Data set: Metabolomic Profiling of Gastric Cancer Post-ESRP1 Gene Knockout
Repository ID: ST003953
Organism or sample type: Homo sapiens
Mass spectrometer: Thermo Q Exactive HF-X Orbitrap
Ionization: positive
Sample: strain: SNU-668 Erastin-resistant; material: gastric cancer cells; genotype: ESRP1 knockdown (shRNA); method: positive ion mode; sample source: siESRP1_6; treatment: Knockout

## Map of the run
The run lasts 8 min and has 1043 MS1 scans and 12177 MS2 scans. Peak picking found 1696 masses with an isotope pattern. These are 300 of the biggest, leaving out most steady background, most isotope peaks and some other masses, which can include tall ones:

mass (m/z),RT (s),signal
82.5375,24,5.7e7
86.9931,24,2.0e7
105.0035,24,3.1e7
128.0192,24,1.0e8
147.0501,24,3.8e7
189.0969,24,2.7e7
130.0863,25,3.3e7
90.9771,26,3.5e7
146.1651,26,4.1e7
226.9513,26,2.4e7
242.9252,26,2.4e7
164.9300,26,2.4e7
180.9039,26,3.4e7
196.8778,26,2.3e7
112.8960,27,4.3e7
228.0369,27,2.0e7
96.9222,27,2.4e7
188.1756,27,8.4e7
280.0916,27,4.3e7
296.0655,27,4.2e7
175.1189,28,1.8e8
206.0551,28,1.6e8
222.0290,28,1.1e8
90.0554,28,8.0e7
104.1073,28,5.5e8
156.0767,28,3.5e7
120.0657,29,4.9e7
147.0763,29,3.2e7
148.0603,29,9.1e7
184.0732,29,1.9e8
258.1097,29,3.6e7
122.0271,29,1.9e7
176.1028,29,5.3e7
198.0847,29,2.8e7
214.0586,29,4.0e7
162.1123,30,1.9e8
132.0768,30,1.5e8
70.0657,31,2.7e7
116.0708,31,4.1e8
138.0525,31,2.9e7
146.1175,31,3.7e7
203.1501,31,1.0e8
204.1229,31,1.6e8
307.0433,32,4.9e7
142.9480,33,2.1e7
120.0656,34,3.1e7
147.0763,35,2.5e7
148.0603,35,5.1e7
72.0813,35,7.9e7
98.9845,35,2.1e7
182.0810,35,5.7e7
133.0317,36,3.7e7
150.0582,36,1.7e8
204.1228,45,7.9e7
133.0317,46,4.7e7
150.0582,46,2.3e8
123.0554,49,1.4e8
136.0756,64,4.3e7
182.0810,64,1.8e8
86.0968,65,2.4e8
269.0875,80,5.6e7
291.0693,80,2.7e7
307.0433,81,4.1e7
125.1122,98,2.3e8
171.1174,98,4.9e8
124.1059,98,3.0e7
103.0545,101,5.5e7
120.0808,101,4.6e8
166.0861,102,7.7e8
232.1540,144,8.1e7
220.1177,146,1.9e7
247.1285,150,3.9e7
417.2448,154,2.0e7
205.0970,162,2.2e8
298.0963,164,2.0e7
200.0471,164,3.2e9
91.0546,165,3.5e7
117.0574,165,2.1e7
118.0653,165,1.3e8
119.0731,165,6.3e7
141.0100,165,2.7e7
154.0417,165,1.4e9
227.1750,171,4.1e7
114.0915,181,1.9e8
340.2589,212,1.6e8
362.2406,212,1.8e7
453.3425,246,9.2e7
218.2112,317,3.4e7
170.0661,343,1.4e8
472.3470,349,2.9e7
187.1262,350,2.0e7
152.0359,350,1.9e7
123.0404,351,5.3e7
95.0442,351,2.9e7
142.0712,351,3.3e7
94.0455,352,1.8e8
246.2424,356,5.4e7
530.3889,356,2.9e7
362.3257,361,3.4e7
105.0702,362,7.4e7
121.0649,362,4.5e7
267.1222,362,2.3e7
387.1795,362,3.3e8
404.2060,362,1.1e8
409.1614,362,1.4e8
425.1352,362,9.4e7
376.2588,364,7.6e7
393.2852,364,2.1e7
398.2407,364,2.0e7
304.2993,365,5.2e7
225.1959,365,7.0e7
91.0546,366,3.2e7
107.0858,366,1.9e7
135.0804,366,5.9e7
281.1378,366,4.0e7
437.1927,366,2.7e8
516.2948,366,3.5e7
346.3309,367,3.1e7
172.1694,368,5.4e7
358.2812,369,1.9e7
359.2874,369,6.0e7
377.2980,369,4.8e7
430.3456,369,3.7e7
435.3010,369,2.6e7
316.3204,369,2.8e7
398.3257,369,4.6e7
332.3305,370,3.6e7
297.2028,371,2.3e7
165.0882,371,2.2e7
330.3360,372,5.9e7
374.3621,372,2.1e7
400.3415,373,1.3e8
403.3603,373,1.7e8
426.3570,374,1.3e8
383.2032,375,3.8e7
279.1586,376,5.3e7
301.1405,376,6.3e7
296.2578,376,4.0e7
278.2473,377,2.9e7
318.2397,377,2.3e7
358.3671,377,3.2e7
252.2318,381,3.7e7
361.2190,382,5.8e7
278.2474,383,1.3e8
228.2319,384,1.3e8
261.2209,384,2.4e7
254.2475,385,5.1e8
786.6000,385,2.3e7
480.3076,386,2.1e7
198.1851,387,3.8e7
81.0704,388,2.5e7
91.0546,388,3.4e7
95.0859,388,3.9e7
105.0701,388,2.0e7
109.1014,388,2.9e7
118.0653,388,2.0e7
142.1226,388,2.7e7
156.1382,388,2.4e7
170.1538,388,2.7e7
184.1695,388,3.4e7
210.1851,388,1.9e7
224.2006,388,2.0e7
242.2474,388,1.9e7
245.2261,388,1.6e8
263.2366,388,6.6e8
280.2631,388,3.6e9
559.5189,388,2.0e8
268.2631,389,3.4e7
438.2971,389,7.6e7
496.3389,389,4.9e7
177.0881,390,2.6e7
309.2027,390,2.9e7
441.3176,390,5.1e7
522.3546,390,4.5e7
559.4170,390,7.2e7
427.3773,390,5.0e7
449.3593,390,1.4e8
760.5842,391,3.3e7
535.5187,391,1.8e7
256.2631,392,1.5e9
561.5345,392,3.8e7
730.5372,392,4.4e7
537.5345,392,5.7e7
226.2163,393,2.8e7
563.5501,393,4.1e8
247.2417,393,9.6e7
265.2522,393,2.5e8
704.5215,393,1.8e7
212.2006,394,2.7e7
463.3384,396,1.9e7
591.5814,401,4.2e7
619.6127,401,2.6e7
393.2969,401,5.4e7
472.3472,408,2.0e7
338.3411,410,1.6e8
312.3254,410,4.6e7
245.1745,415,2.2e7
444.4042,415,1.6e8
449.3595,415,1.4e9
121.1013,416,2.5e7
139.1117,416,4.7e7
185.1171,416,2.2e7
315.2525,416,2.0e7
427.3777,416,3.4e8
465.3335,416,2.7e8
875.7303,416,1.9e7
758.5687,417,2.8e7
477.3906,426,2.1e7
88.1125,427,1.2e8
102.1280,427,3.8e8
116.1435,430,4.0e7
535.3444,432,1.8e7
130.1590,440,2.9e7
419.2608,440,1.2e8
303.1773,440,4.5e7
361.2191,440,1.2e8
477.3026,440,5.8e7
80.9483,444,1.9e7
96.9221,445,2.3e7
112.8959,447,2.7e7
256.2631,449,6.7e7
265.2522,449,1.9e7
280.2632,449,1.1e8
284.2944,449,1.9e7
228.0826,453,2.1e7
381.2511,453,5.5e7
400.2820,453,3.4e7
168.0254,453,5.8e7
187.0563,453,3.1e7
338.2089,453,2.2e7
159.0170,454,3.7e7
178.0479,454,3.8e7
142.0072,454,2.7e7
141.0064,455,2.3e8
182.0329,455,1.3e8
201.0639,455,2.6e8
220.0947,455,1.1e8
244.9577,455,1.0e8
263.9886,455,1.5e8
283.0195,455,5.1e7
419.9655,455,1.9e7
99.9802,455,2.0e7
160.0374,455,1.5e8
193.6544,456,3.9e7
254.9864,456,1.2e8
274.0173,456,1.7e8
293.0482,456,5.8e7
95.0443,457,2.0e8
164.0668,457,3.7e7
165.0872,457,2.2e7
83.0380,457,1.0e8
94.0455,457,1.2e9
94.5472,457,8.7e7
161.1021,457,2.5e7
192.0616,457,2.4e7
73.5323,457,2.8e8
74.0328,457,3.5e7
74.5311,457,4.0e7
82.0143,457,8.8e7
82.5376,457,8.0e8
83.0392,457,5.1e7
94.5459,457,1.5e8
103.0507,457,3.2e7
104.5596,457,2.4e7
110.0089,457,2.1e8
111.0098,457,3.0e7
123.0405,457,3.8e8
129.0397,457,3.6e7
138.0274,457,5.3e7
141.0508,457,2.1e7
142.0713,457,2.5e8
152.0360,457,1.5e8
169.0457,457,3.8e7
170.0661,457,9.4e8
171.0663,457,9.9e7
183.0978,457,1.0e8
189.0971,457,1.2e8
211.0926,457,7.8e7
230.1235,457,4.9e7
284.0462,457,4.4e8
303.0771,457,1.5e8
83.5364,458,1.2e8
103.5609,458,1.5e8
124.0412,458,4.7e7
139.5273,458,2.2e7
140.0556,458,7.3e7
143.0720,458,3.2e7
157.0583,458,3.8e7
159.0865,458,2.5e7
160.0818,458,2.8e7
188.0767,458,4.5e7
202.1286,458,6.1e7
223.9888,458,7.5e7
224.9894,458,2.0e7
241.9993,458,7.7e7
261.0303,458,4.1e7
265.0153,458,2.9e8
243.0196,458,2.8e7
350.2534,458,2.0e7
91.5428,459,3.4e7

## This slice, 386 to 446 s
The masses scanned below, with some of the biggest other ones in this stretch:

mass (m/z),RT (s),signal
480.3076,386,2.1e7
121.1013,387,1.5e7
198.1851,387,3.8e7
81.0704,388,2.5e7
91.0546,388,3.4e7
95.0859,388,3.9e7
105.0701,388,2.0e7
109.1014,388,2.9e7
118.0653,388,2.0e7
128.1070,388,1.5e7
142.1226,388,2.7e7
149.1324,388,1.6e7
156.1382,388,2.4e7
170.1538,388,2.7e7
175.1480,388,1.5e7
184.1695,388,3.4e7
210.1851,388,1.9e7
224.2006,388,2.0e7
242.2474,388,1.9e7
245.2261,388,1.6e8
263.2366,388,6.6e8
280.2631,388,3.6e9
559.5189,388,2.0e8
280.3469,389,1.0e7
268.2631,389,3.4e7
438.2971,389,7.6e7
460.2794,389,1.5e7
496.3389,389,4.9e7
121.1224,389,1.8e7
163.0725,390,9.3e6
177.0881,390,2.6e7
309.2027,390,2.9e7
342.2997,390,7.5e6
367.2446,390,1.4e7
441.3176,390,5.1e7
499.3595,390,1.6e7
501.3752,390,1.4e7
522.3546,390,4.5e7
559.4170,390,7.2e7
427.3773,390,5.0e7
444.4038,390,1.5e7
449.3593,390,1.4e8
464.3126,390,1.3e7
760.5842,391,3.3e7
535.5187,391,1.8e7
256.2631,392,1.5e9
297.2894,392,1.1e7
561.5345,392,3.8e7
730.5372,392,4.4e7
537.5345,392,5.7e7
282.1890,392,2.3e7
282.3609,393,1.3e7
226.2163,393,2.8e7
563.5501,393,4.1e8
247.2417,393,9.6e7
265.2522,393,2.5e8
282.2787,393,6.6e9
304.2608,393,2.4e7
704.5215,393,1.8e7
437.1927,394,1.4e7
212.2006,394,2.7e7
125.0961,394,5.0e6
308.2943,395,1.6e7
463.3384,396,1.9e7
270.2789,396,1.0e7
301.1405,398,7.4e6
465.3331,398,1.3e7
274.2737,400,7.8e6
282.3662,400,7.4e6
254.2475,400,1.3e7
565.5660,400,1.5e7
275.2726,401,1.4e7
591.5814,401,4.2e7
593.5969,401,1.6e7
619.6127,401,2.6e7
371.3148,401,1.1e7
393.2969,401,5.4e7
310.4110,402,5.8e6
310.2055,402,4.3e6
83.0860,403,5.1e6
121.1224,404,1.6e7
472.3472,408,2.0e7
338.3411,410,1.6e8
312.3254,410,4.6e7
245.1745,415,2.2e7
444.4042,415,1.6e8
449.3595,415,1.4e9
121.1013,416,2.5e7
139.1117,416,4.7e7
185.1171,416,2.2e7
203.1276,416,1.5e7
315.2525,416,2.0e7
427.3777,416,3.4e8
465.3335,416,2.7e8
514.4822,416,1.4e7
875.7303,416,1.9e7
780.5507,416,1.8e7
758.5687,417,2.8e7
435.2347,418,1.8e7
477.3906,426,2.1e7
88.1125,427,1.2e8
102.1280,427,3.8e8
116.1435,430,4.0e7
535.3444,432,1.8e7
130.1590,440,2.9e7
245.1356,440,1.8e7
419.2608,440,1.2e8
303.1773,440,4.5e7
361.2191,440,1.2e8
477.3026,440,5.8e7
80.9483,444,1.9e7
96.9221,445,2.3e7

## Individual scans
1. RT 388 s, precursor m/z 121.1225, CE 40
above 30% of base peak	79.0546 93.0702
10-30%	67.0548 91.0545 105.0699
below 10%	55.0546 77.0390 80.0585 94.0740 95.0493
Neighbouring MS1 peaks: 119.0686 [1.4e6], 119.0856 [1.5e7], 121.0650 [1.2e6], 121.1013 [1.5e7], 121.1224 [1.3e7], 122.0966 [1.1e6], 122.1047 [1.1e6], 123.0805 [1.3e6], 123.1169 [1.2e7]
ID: No annotation. The spectrum may be mixed.

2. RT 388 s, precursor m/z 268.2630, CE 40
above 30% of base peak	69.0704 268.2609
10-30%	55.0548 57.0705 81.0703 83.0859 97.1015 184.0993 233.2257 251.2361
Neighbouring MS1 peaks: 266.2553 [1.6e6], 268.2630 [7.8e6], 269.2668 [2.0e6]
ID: Losses from the precursor: NH3 to 251.2361, H2O + NH3 to 233.2257. Tentative formulas, best first: C17H34NO+ 0.88. Assuming C17H34NO+: peaks explained: 233.2257 C17H29+, 97.1015 C7H13+, 83.0859 C6H11+, 81.0703 C6H9+, 69.0704 C5H9+, 57.0705 C4H9+, 55.0548 C4H7+.

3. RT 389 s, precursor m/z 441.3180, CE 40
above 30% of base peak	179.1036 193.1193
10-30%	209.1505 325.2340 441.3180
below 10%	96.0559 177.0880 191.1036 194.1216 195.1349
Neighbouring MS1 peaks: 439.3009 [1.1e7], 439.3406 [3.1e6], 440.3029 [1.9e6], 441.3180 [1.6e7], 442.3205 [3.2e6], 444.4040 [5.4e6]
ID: Low-mass fragments fit 96.0559 C4H6N3+. Tentative formulas, best first: C21H41N6O4+ 0.17.

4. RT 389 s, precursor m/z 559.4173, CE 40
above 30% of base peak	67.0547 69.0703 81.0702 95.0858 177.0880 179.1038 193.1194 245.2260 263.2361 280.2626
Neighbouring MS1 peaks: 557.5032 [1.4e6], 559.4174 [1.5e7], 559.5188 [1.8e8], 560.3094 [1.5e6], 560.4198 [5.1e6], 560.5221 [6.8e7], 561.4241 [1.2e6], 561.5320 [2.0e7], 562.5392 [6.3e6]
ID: Low-mass fragments fit 95.0858 C7H11+, 81.0702 C6H9+, 69.0703 C5H9+, 67.0547 C5H7+. The spectrum may be mixed.

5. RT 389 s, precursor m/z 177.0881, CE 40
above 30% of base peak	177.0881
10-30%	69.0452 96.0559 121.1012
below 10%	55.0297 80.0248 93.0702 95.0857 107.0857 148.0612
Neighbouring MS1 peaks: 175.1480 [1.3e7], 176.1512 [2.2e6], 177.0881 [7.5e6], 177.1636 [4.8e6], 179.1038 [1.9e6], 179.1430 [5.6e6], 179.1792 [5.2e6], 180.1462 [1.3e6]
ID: C7H9N6+; most likely C7H8N6 as [M+H]+. No structure assigned. Confidence 0.79.
Fragment ions:
  55.0297 C2H3N2+
  69.0452 C3H5N2+
  80.0248 C3H2N3+ (C4H7N3 lost)
  96.0559 C4H6N3+ (C3H3N3 lost)
  148.0612 C6H6N5+ (CH3N lost)
  177.0881 C7H9N6+ (precursor)

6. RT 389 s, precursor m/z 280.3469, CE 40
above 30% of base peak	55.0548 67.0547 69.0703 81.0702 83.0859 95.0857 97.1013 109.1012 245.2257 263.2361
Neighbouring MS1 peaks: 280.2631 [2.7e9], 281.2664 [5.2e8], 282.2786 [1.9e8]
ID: Low-mass fragments fit 69.0703 C5H9+, 67.0547 C5H7+, 55.0548 C4H7+. The spectrum may be mixed.

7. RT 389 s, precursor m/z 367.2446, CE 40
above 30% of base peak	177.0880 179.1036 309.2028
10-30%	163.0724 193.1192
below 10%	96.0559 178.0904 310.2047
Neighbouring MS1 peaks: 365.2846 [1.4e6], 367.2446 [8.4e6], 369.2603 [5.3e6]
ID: Low-mass fragments fit 96.0559 C4H6N3+. Tentative formulas, best first: C17H31N6O3+ 0.20.

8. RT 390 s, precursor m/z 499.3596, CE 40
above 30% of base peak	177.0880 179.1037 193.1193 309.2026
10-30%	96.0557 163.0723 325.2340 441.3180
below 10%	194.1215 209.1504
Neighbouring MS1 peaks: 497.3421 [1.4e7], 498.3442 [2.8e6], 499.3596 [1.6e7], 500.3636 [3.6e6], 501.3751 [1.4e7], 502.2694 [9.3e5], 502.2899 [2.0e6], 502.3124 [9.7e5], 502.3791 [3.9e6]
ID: Low-mass fragments fit 96.0557 C4H6N3+. Tentative formulas, best first: C24H47N6O5+ 0.13.

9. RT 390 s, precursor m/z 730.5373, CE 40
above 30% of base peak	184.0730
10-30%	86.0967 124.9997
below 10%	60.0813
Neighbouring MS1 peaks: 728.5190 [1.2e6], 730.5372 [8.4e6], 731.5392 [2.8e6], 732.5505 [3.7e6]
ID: Fragments are those of a phosphatidylcholine. Mass fits PC 32:2, C40H76NO8P, as [M+H]+.
Fragment ions:
  60.0813 C3H10N+
  86.0967 C5H12N+
  124.9997 C2H6O4P+
  184.0730 C5H15NO4P+

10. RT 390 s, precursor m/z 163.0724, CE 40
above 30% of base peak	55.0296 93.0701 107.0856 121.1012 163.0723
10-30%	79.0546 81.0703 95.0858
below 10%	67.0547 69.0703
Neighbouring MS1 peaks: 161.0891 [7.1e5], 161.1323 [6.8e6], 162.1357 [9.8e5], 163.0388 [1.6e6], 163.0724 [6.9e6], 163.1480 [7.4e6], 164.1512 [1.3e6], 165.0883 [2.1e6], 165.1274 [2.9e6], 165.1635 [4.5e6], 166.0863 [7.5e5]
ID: Low-mass fragments fit 107.0856 C8H11+, 95.0858 C7H11+, 93.0701 C7H9+, 81.0703 C6H9+, 79.0546 C6H7+, 69.0703 C5H9+, 67.0547 C5H7+, 55.0296 C2H3N2+. The spectrum may be mixed.

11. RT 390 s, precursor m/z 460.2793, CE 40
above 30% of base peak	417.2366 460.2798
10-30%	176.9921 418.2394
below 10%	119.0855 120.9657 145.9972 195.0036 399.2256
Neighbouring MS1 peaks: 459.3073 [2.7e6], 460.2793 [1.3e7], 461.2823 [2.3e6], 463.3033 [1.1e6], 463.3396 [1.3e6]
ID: Ion formula C21H44NNaO6P+; adduct and structure open.

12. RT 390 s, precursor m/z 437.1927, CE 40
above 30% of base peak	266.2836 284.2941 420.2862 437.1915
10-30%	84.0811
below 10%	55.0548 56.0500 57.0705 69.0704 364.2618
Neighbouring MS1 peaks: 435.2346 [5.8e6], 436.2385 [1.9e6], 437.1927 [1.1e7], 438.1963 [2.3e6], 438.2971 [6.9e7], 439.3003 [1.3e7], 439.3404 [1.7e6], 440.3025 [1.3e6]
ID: Low-mass fragments fit 84.0811 C5H10N+, 69.0704 C5H9+, 56.0500 C3H6N+, 55.0548 C4H7+. Often a marker: 84.0811 (lysine or pipecolate immonium); isomers are possible.

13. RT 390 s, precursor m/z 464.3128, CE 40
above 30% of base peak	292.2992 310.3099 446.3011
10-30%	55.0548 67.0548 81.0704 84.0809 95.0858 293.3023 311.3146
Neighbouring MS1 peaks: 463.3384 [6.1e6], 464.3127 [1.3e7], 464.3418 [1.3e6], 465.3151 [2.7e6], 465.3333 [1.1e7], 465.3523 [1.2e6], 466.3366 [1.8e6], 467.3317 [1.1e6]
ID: Low-mass fragments fit 95.0858 C7H11+, 84.0809 C5H10N+, 81.0704 C6H9+, 67.0548 C5H7+, 55.0548 C4H7+. Often a marker: 84.0809 (lysine or pipecolate immonium); isomers are possible.

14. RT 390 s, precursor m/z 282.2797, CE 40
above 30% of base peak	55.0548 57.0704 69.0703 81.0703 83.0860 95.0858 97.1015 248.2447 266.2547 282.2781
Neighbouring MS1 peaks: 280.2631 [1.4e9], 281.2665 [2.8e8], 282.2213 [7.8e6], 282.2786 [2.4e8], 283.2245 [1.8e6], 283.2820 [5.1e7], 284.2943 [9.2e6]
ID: Ion formula C18H36NO+; adduct and structure open. Possibly formed in the source. Confidence 0.94.
Fragment ions:
  55.0548 C4H7+
  57.0704 C4H9+
  69.0703 C5H9+
  81.0703 C6H9+
  83.0860 C6H11+
  95.0858 C7H11+
  97.1015 C7H13+
  282.2781 C18H36NO+ (precursor)

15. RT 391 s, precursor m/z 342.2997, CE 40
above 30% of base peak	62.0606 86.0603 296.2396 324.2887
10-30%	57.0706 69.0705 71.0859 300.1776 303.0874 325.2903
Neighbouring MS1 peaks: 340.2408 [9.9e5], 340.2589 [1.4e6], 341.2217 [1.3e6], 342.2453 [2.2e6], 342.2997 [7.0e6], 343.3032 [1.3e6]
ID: Ion formula C20H40NO3+; adduct and structure open. Confidence 0.99.
Fragment ions:
  57.0706 C4H9+
  62.0606 C2H8NO+
  69.0705 C5H9+
  71.0859 C5H11+
  86.0603 C4H8NO+

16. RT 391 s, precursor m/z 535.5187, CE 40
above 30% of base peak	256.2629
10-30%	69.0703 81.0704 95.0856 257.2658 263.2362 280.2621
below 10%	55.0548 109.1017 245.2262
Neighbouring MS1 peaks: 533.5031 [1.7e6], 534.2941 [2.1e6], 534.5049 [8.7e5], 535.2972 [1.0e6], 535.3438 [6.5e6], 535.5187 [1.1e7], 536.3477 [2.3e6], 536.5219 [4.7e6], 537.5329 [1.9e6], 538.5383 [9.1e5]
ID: Low-mass fragments fit 109.1017 C8H13+, 95.0856 C7H11+, 81.0704 C6H9+, 69.0703 C5H9+, 55.0548 C4H7+.

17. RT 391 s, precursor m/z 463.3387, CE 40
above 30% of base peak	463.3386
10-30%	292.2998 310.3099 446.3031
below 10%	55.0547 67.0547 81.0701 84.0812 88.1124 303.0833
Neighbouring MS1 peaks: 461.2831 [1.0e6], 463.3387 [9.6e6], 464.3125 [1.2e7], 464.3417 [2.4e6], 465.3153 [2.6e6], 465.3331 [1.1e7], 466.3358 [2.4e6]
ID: Low-mass fragments fit 88.1124 C5H14N+, 84.0812 C5H10N+, 81.0701 C6H9+, 67.0547 C5H7+, 55.0547 C4H7+. Often a marker: 84.0812 (lysine or pipecolate immonium); isomers are possible. Tentative formulas, best first: C22H48N4O4P+ 0.26.

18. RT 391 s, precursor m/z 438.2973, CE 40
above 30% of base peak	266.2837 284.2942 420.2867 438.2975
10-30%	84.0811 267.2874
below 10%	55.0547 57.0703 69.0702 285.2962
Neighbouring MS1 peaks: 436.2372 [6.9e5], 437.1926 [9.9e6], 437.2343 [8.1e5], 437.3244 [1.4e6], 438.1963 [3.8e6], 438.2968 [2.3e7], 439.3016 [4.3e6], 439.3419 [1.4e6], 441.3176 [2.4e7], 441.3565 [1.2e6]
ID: [M+H]+ of C21H44NO6P. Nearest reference: LPE O-16:1; the fit is partial. The chain is known only by its carbons and double bonds.
Fragment ions:
  84.0811 C5H10N+
  266.2837 C18H36N+
  284.2942 C18H38NO+
  420.2867 C21H43NO5P+ (H2O lost)
  438.2975 C21H45NO6P+ (precursor)

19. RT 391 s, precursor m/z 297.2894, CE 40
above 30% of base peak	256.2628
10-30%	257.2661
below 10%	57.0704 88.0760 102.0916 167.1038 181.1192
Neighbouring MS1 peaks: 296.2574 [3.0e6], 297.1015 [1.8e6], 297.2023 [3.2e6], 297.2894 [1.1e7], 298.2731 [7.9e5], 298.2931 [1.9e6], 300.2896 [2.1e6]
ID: Best ion formula, uncertain: C18H37N2O+. Confidence 0.77.
Fragment ions:
  57.0704 C4H9+
  88.0760 C4H10NO+
  102.0916 C5H12NO+
  256.2628 C16H34NO+ (C2H3N lost)

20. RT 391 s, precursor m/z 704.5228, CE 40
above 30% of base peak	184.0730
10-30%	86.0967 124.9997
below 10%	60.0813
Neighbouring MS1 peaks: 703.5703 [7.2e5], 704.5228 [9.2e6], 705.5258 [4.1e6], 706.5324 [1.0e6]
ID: [M+H]+ of PC 30:1, C38H74NO8P (rule-based lipid annotation).
Fragment ions:
  60.0813 C3H10N+
  86.0967 C5H12N+
  124.9997 C2H6O4P+
  184.0730 C5H15NO4P+

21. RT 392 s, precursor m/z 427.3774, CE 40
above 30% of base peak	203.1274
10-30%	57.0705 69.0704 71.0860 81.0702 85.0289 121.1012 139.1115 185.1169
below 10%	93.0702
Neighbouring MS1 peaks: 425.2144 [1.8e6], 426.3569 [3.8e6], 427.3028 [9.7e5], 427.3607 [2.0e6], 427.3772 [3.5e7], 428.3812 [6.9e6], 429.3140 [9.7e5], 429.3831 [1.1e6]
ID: C26H51O4+; most likely C26H50O4 as [M+H]+. No structure assigned. Confidence 0.99.
Fragment ions:
  57.0705 C4H9+
  69.0704 C5H9+
  71.0860 C5H11+
  81.0702 C6H9+
  85.0289 C4H5O2+
  93.0702 C7H9+
  121.1012 C9H13+
  139.1115 C9H15O+
  185.1169 C10H17O3+
  203.1274 C10H19O4+
Chance of each structure for C26H50O4 [M+H]+:
  bis (2ethylhexyl) sebacate, CCCCC(CC)COC(=O)CCCCCCCCC(=O)OCC(CC)CCCC (0.11)
  Dioctyl sebacate, CCCCCCCCOC(=O)CCCCCCCCC(=O)OCCCCCCCC (0.08)
  something else (0.81)

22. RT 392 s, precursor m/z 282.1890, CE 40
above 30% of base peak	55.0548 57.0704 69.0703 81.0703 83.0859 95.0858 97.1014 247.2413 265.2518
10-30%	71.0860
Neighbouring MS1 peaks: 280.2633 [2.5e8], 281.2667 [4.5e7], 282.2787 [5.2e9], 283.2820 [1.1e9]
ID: Low-mass fragments fit 97.1014 C7H13+, 95.0858 C7H11+, 83.0859 C6H11+, 81.0703 C6H9+, 71.0860 C5H11+, 69.0703 C5H9+, 57.0704 C4H9+, 55.0548 C4H7+. Tentative formulas, best first: C16H28NOS+ 0.12. The spectrum may be mixed.

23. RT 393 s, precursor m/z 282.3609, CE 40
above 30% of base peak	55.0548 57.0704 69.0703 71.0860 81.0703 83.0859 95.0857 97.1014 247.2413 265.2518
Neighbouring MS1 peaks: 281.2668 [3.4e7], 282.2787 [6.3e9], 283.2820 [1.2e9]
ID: Low-mass fragments fit 81.0703 C6H9+, 71.0860 C5H11+, 69.0703 C5H9+, 57.0704 C4H9+, 55.0548 C4H7+. The spectrum may be mixed.

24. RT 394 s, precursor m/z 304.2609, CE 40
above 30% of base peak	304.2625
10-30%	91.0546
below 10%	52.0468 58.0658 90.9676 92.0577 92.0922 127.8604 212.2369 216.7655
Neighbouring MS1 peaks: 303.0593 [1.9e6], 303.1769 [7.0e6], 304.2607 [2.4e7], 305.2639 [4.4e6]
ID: Appears at about the same time as scan 14, and the two masses fit one molecule, C18H35NO, as [M+H]+ there and [M+Na]+ here. The ion is then C18H35NNaO+.
Fragment ions:
  58.0658 C3H8N+
  91.0546 C7H7+
  212.2369 C14H30N+ (C4H5NaO lost)
  304.2625 C18H35NNaO+ (precursor)

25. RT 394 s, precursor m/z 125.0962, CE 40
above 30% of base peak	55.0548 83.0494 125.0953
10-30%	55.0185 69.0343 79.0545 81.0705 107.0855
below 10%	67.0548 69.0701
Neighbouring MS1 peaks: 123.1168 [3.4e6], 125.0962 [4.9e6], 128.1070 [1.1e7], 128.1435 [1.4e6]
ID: Losses from the precursor: H2O to 107.0855, C3H6 to 83.0494, C2H6O to 79.0545, C4H8 to 69.0343. Low-mass fragments fit 107.0855 C8H11+, 83.0494 C5H7O+, 79.0545 C6H7+, 69.0701 C5H9+, 67.0548 C5H7+, 55.0548 C4H7+.

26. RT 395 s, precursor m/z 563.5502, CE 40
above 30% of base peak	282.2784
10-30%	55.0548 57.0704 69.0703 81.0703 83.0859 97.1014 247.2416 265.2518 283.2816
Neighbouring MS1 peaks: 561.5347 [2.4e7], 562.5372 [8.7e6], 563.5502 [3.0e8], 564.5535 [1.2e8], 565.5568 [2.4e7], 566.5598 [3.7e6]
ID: Elutes with scan 14, and the two masses fit one molecule, C18H35NO, as [M+H]+ there and [2M+H]+ here. The ion is then C36H71N2O2+.

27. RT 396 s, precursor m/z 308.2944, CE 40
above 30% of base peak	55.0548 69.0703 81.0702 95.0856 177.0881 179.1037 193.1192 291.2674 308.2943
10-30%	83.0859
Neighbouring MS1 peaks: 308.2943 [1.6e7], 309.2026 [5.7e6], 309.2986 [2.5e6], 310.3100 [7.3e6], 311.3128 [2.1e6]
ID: Best ion formula, uncertain: C20H38NO+. Confidence 0.65.
Fragment ions:
  55.0548 C4H7+
  69.0703 C5H9+
  81.0702 C6H9+
  83.0859 C6H11+
  95.0856 C7H11+
  308.2943 C20H38NO+ (precursor)

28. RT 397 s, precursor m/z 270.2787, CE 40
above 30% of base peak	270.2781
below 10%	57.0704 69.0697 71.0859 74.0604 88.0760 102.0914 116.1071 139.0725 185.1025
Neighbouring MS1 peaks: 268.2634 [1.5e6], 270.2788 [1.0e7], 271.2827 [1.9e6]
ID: [M+H]+ of C17H35NO; a weak lead is Heptadecanamide, CCCCCCCCCCCCCCCCC(N)=O or something close to it. Confidence 0.57.
Fragment ions:
  57.0704 C4H9+
  69.0697 C5H9+
  71.0859 C5H11+
  74.0604 C3H8NO+
  88.0760 C4H10NO+
  102.0914 C5H12NO+
  116.1071 C6H14NO+
  270.2781 C17H36NO+ (precursor)

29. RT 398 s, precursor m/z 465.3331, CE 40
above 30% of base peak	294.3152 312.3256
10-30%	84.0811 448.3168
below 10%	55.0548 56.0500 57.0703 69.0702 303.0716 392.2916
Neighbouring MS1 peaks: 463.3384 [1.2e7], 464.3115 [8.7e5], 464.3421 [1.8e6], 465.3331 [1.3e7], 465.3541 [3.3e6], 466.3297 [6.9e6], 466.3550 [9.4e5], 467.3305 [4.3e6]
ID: Low-mass fragments fit 84.0811 C5H10N+, 69.0702 C5H9+, 57.0703 C4H9+, 56.0500 C3H6N+, 55.0548 C4H7+. Often a marker: 84.0811 (lysine or pipecolate immonium); isomers are possible.

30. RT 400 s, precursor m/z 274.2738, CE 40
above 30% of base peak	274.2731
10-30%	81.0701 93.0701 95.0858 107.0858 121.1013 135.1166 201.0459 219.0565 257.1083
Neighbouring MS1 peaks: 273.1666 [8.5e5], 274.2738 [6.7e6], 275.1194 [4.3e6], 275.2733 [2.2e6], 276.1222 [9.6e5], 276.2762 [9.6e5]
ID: Ion formula C16H36NO2+; adduct and structure open. Confidence 0.91.
Fragment ions:
  81.0701 C6H9+
  93.0701 C7H9+
  95.0858 C7H11+
  107.0858 C8H11+
  121.1013 C9H13+
  135.1166 C10H15+
  274.2731 C16H36NO2+ (precursor)

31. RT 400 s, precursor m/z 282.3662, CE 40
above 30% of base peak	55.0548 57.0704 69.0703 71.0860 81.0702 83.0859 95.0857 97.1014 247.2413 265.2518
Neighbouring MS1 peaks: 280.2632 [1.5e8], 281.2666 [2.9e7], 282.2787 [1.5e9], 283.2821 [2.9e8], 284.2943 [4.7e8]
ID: Low-mass fragments fit 81.0702 C6H9+, 71.0860 C5H11+, 69.0703 C5H9+, 57.0704 C4H9+, 55.0548 C4H7+. The spectrum may be mixed.

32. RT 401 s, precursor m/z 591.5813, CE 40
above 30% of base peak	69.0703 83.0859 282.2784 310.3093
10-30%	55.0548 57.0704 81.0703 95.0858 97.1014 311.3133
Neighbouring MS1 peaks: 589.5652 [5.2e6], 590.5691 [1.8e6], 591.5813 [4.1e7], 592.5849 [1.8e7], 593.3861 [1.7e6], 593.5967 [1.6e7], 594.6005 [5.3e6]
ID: Best ion formula, uncertain: C38H75N2O2+. Confidence 0.67.
Fragment ions:
  55.0548 C4H7+
  57.0704 C4H9+
  69.0703 C5H9+
  81.0703 C6H9+
  83.0859 C6H11+
  95.0858 C7H11+
  97.1014 C7H13+

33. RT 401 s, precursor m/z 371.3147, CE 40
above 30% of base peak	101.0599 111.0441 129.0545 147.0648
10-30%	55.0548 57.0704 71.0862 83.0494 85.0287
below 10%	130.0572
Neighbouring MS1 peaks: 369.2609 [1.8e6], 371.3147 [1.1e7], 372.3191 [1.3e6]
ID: Level 2: Di(2-ethylhexyl) adipate | C22H42O4 | [M+H]+ | CCCCC(CC)COC(=O)CCCCC(=O)OCC(CC)CCCC.
Fragment ions:
  55.0548 C4H7+
  57.0704 C4H9+ (*CCCC)
  71.0862 C5H11+
  83.0494 C5H7O+
  101.0599 C5H9O2+
  111.0441 C6H7O2+
  129.0545 C6H9O3+
  147.0648 C6H11O4+

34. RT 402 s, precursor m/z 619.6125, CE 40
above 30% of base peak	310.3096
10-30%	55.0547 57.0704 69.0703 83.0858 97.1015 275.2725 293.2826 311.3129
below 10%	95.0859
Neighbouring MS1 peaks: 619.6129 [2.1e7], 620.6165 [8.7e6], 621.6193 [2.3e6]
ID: Best ion formula, uncertain: C40H79N2O2+.

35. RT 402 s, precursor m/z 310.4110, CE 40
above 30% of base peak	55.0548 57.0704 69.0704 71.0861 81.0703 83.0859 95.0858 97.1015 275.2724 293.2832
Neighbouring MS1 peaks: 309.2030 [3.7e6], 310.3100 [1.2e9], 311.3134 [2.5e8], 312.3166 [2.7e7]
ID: Low-mass fragments fit 97.1015 C7H13+, 95.0858 C7H11+, 83.0859 C6H11+, 81.0703 C6H9+, 71.0861 C5H11+, 69.0704 C5H9+, 57.0704 C4H9+, 55.0548 C4H7+. The spectrum may be mixed.

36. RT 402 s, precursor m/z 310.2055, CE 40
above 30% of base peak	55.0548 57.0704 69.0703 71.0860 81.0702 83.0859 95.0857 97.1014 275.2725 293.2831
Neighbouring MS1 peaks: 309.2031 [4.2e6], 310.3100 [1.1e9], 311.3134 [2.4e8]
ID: Low-mass fragments fit 97.1014 C7H13+, 95.0857 C7H11+, 83.0859 C6H11+, 81.0702 C6H9+, 71.0860 C5H11+, 69.0703 C5H9+, 57.0704 C4H9+, 55.0548 C4H7+. The spectrum may be mixed.

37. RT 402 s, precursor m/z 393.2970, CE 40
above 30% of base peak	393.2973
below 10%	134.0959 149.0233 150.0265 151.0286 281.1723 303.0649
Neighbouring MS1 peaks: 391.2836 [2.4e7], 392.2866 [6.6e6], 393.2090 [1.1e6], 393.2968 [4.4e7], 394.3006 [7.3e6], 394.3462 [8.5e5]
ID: Appears at about the same time as scan 33, and together they fit one molecule, C22H42O4, as [M+H]+ there and [M+Na]+ here. The ion is then C22H42NaO4+.

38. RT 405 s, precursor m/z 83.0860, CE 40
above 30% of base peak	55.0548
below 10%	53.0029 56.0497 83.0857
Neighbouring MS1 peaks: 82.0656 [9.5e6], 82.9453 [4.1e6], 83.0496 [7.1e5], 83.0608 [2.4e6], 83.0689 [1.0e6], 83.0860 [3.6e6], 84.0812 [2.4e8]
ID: Losses from the precursor: C2H4 to 55.0548. Low-mass fragments fit 55.0548 C4H7+. The spectrum may be mixed.

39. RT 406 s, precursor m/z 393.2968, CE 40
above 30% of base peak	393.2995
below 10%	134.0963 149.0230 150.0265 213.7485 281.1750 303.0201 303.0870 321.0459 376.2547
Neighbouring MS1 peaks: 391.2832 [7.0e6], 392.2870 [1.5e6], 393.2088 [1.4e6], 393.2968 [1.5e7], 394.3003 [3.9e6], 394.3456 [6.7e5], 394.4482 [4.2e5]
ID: Appears at about the same time as scan 33, and the two masses fit one molecule, C22H42O4, as [M+H]+ there and [M+Na]+ here. That would make the ion C22H42NaO4+.

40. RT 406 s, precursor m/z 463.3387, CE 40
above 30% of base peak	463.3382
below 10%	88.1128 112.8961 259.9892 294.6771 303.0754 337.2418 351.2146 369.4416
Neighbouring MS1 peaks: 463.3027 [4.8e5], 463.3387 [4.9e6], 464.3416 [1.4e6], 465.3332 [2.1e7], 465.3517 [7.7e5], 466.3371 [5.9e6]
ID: Ion formula C26H48NaO5+; adduct and structure open. Another ion of the same compound would help confirm this.

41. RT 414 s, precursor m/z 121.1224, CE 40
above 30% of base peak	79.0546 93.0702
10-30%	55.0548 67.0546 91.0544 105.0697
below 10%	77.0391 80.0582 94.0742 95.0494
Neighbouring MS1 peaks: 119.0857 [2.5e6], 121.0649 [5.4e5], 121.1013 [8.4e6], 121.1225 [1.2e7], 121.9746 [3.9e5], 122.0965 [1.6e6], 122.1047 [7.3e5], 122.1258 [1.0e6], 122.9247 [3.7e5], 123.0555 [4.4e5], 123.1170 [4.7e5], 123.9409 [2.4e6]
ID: No confident match or formula.

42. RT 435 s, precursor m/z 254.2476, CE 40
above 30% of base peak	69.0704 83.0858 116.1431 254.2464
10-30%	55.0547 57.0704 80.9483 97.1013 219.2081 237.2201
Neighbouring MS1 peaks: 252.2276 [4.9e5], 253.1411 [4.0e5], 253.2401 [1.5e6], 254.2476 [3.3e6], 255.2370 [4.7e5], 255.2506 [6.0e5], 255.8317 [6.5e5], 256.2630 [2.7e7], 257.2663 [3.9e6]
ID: Tentative formulas, best first: C16H32NO+ 0.84. Assuming C16H32NO+: assigned product ions: 116.1431 C7H18N+, 97.1013 C7H13+, 83.0858 C6H11+, 69.0704 C5H9+, 57.0704 C4H9+, 55.0547 C4H7+.

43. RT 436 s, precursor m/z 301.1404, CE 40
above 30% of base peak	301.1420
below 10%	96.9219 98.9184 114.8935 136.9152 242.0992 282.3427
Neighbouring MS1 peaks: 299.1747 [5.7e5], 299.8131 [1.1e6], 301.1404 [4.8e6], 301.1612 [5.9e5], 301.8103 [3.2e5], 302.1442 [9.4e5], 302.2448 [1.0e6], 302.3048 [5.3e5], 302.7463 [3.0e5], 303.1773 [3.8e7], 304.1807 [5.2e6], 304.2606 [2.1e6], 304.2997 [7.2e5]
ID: Ion formula C16H22NaO4+; adduct and structure open. Another ion of the same compound would help confirm this.

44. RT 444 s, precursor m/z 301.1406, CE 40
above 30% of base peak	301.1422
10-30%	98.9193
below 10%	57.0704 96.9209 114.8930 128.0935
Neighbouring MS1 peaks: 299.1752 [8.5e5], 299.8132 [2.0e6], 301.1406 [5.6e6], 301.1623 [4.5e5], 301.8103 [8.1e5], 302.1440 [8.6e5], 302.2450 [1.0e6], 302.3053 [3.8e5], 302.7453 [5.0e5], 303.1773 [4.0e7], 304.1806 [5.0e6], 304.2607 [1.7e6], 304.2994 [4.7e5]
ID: Best ion formula, uncertain: C16H22NaO4+.

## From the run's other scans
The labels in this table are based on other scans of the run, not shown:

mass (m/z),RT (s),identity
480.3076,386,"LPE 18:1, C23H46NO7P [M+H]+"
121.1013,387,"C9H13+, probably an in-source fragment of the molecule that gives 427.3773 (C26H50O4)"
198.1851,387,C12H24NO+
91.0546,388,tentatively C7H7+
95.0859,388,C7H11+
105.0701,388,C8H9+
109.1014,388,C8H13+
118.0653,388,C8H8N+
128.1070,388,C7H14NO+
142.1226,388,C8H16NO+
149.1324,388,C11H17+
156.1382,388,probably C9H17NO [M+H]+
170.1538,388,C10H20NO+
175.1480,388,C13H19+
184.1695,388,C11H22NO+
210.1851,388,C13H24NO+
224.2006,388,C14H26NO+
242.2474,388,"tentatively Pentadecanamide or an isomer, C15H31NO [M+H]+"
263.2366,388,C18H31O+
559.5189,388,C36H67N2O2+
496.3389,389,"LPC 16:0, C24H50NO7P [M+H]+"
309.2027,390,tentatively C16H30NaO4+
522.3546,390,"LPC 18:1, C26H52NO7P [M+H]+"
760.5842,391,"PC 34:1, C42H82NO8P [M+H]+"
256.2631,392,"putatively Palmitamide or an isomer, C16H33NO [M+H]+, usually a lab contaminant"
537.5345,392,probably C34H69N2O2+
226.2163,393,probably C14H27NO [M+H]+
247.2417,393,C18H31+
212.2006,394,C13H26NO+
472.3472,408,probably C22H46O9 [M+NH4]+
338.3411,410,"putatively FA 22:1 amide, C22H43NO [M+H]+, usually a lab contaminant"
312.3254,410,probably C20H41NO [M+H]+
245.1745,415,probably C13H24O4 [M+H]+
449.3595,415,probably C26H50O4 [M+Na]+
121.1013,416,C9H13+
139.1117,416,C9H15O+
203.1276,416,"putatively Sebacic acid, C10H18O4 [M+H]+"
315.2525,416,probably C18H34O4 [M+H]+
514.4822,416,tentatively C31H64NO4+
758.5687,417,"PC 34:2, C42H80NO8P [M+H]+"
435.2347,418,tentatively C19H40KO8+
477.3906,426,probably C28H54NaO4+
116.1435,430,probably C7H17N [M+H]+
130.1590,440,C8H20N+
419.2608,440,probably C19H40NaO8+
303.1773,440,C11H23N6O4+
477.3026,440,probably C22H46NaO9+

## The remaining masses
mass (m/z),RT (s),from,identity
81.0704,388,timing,probably an in-source fragment of the molecule that gives 427.3773 (C26H50O4)
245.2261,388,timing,probably [M+H-H2O]+ of the molecule that gives 263.2366 (C18H30O)
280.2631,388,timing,probably [M+NH4]+ of the molecule that gives 263.2366 (C18H30O)
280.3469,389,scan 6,not assigned
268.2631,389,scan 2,not assigned
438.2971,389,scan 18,"tentatively LPE O-16:1 or an isomer, C21H44NO6P [M+H]+"
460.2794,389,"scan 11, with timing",probably [M+Na]+ of the molecule that gives 438.2971 (tentatively LPE O-16:1 or an isomer)
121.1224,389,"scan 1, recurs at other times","not assigned (perhaps background, or a peak's tail)"
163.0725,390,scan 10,not assigned
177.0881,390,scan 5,probably C7H8N6 [M+H]+
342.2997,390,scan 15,C20H40NO3+
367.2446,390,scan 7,not assigned
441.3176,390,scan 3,not assigned
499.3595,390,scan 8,not assigned
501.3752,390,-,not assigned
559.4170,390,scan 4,not assigned
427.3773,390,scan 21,probably C26H50O4 [M+H]+
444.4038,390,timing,probably [M+NH4]+ of the molecule that gives 427.3773 (C26H50O4)
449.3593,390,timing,probably [M+Na]+ of the molecule that gives 427.3773 (C26H50O4)
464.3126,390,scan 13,not assigned
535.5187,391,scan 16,not assigned
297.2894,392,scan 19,tentatively C18H37N2O+
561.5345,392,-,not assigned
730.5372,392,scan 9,"PC 32:2, C40H76NO8P [M+H]+"
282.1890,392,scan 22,not assigned
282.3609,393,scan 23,not assigned
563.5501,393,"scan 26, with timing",probably [2M+H]+ of the molecule that gives 282.2787 (C18H35NO)
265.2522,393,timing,probably [M+H-NH3]+ of the molecule that gives 282.2787 (C18H35NO)
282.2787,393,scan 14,"probably C18H36NO+, which with 304.2608, 563.5501 and 265.2522 fits [M+H]+ of C18H35NO"
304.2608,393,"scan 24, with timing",probably [M+Na]+ of the molecule that gives 282.2787 (C18H35NO)
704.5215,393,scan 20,"PC 30:1, C38H74NO8P [M+H]+"
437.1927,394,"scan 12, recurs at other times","not assigned (perhaps background, or a peak's tail)"
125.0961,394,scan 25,not assigned
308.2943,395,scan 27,tentatively C20H38NO+
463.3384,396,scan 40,probably C26H48NaO5+
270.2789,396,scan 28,"tentatively Heptadecanamide or an isomer, C17H35NO [M+H]+, usually a lab contaminant"
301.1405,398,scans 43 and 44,probably C16H22NaO4+
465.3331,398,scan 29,not assigned
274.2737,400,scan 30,C16H36NO2+
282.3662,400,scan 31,not assigned
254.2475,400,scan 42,not assigned
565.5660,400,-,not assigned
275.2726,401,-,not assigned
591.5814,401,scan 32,tentatively C38H75N2O2+
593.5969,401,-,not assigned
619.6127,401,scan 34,tentatively C40H79N2O2+
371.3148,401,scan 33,"putatively Di(2-ethylhexyl) adipate, C22H42O4 [M+H]+, usually a lab contaminant"
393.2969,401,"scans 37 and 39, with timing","probably [M+Na]+ of the molecule that gives 371.3148 (putatively Di(2-ethylhexyl) adipate), usually a lab contaminant"
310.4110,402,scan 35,not assigned
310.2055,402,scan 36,not assigned
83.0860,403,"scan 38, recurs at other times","not assigned (perhaps background, or a peak's tail)"
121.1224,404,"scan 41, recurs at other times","not assigned (perhaps background, or a peak's tail)"
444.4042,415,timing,probably [M+NH4]+ of the molecule that gives 449.3595 (C26H50O4)
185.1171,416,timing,probably [M+H-H2O]+ of the molecule that gives 203.1276 (putatively Sebacic acid)
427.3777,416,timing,probably [M+H]+ of the molecule that gives 449.3595 (C26H50O4)
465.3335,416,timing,probably [M+K]+ of the molecule that gives 449.3595 (C26H50O4)
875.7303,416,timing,probably [2M+Na]+ of the molecule that gives 449.3595 (C26H50O4)
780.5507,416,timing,probably [M+Na]+ of the molecule that gives 758.5687 (PC 34:2)
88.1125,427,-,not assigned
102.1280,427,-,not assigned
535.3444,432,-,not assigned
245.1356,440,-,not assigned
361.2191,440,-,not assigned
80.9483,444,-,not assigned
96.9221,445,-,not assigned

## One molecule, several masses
- At 388 s, 3 masses probably come from one molecule, C18H30O: 263.2366 [M+H]+, 280.2631 [M+NH4]+ and 245.2261 [M+H-H2O]+.
- At 389 s, 2 masses probably come from one molecule, tentatively LPE O-16:1 or an isomer (C21H44NO6P): 438.2971 [M+H]+ and 460.2794 [M+Na]+.
- At 390 s, 5 masses probably come from one molecule, C26H50O4: 427.3773 [M+H]+, 449.3593 [M+Na]+, 444.4038 [M+NH4]+, 81.0704 fragment and 121.1013 fragment.
- At 393 s, 4 masses probably come from one molecule, C18H35NO: 282.2787 [M+H]+, 304.2608 [M+Na]+, 563.5501 [2M+H]+ and 265.2522 [M+H-NH3]+.
- At 401 s, 2 masses probably come from one molecule, putatively Di(2-ethylhexyl) adipate (C22H42O4), usually a lab contaminant: 371.3148 [M+H]+ and 393.2969 [M+Na]+.
- At 415 s, 5 masses probably come from one molecule, C26H50O4: 449.3595 [M+Na]+, 427.3777 [M+H]+, 444.4042 [M+NH4]+, 465.3335 [M+K]+ and 875.7303 [2M+Na]+.
- At 416 s, 2 masses probably come from one molecule, putatively Sebacic acid (C10H18O4): 203.1276 [M+H]+ and 185.1171 [M+H-H2O]+.
- At 417 s, 2 masses probably come from one molecule, PC 34:2 (C42H80NO8P): 758.5687 [M+H]+ and 780.5507 [M+Na]+.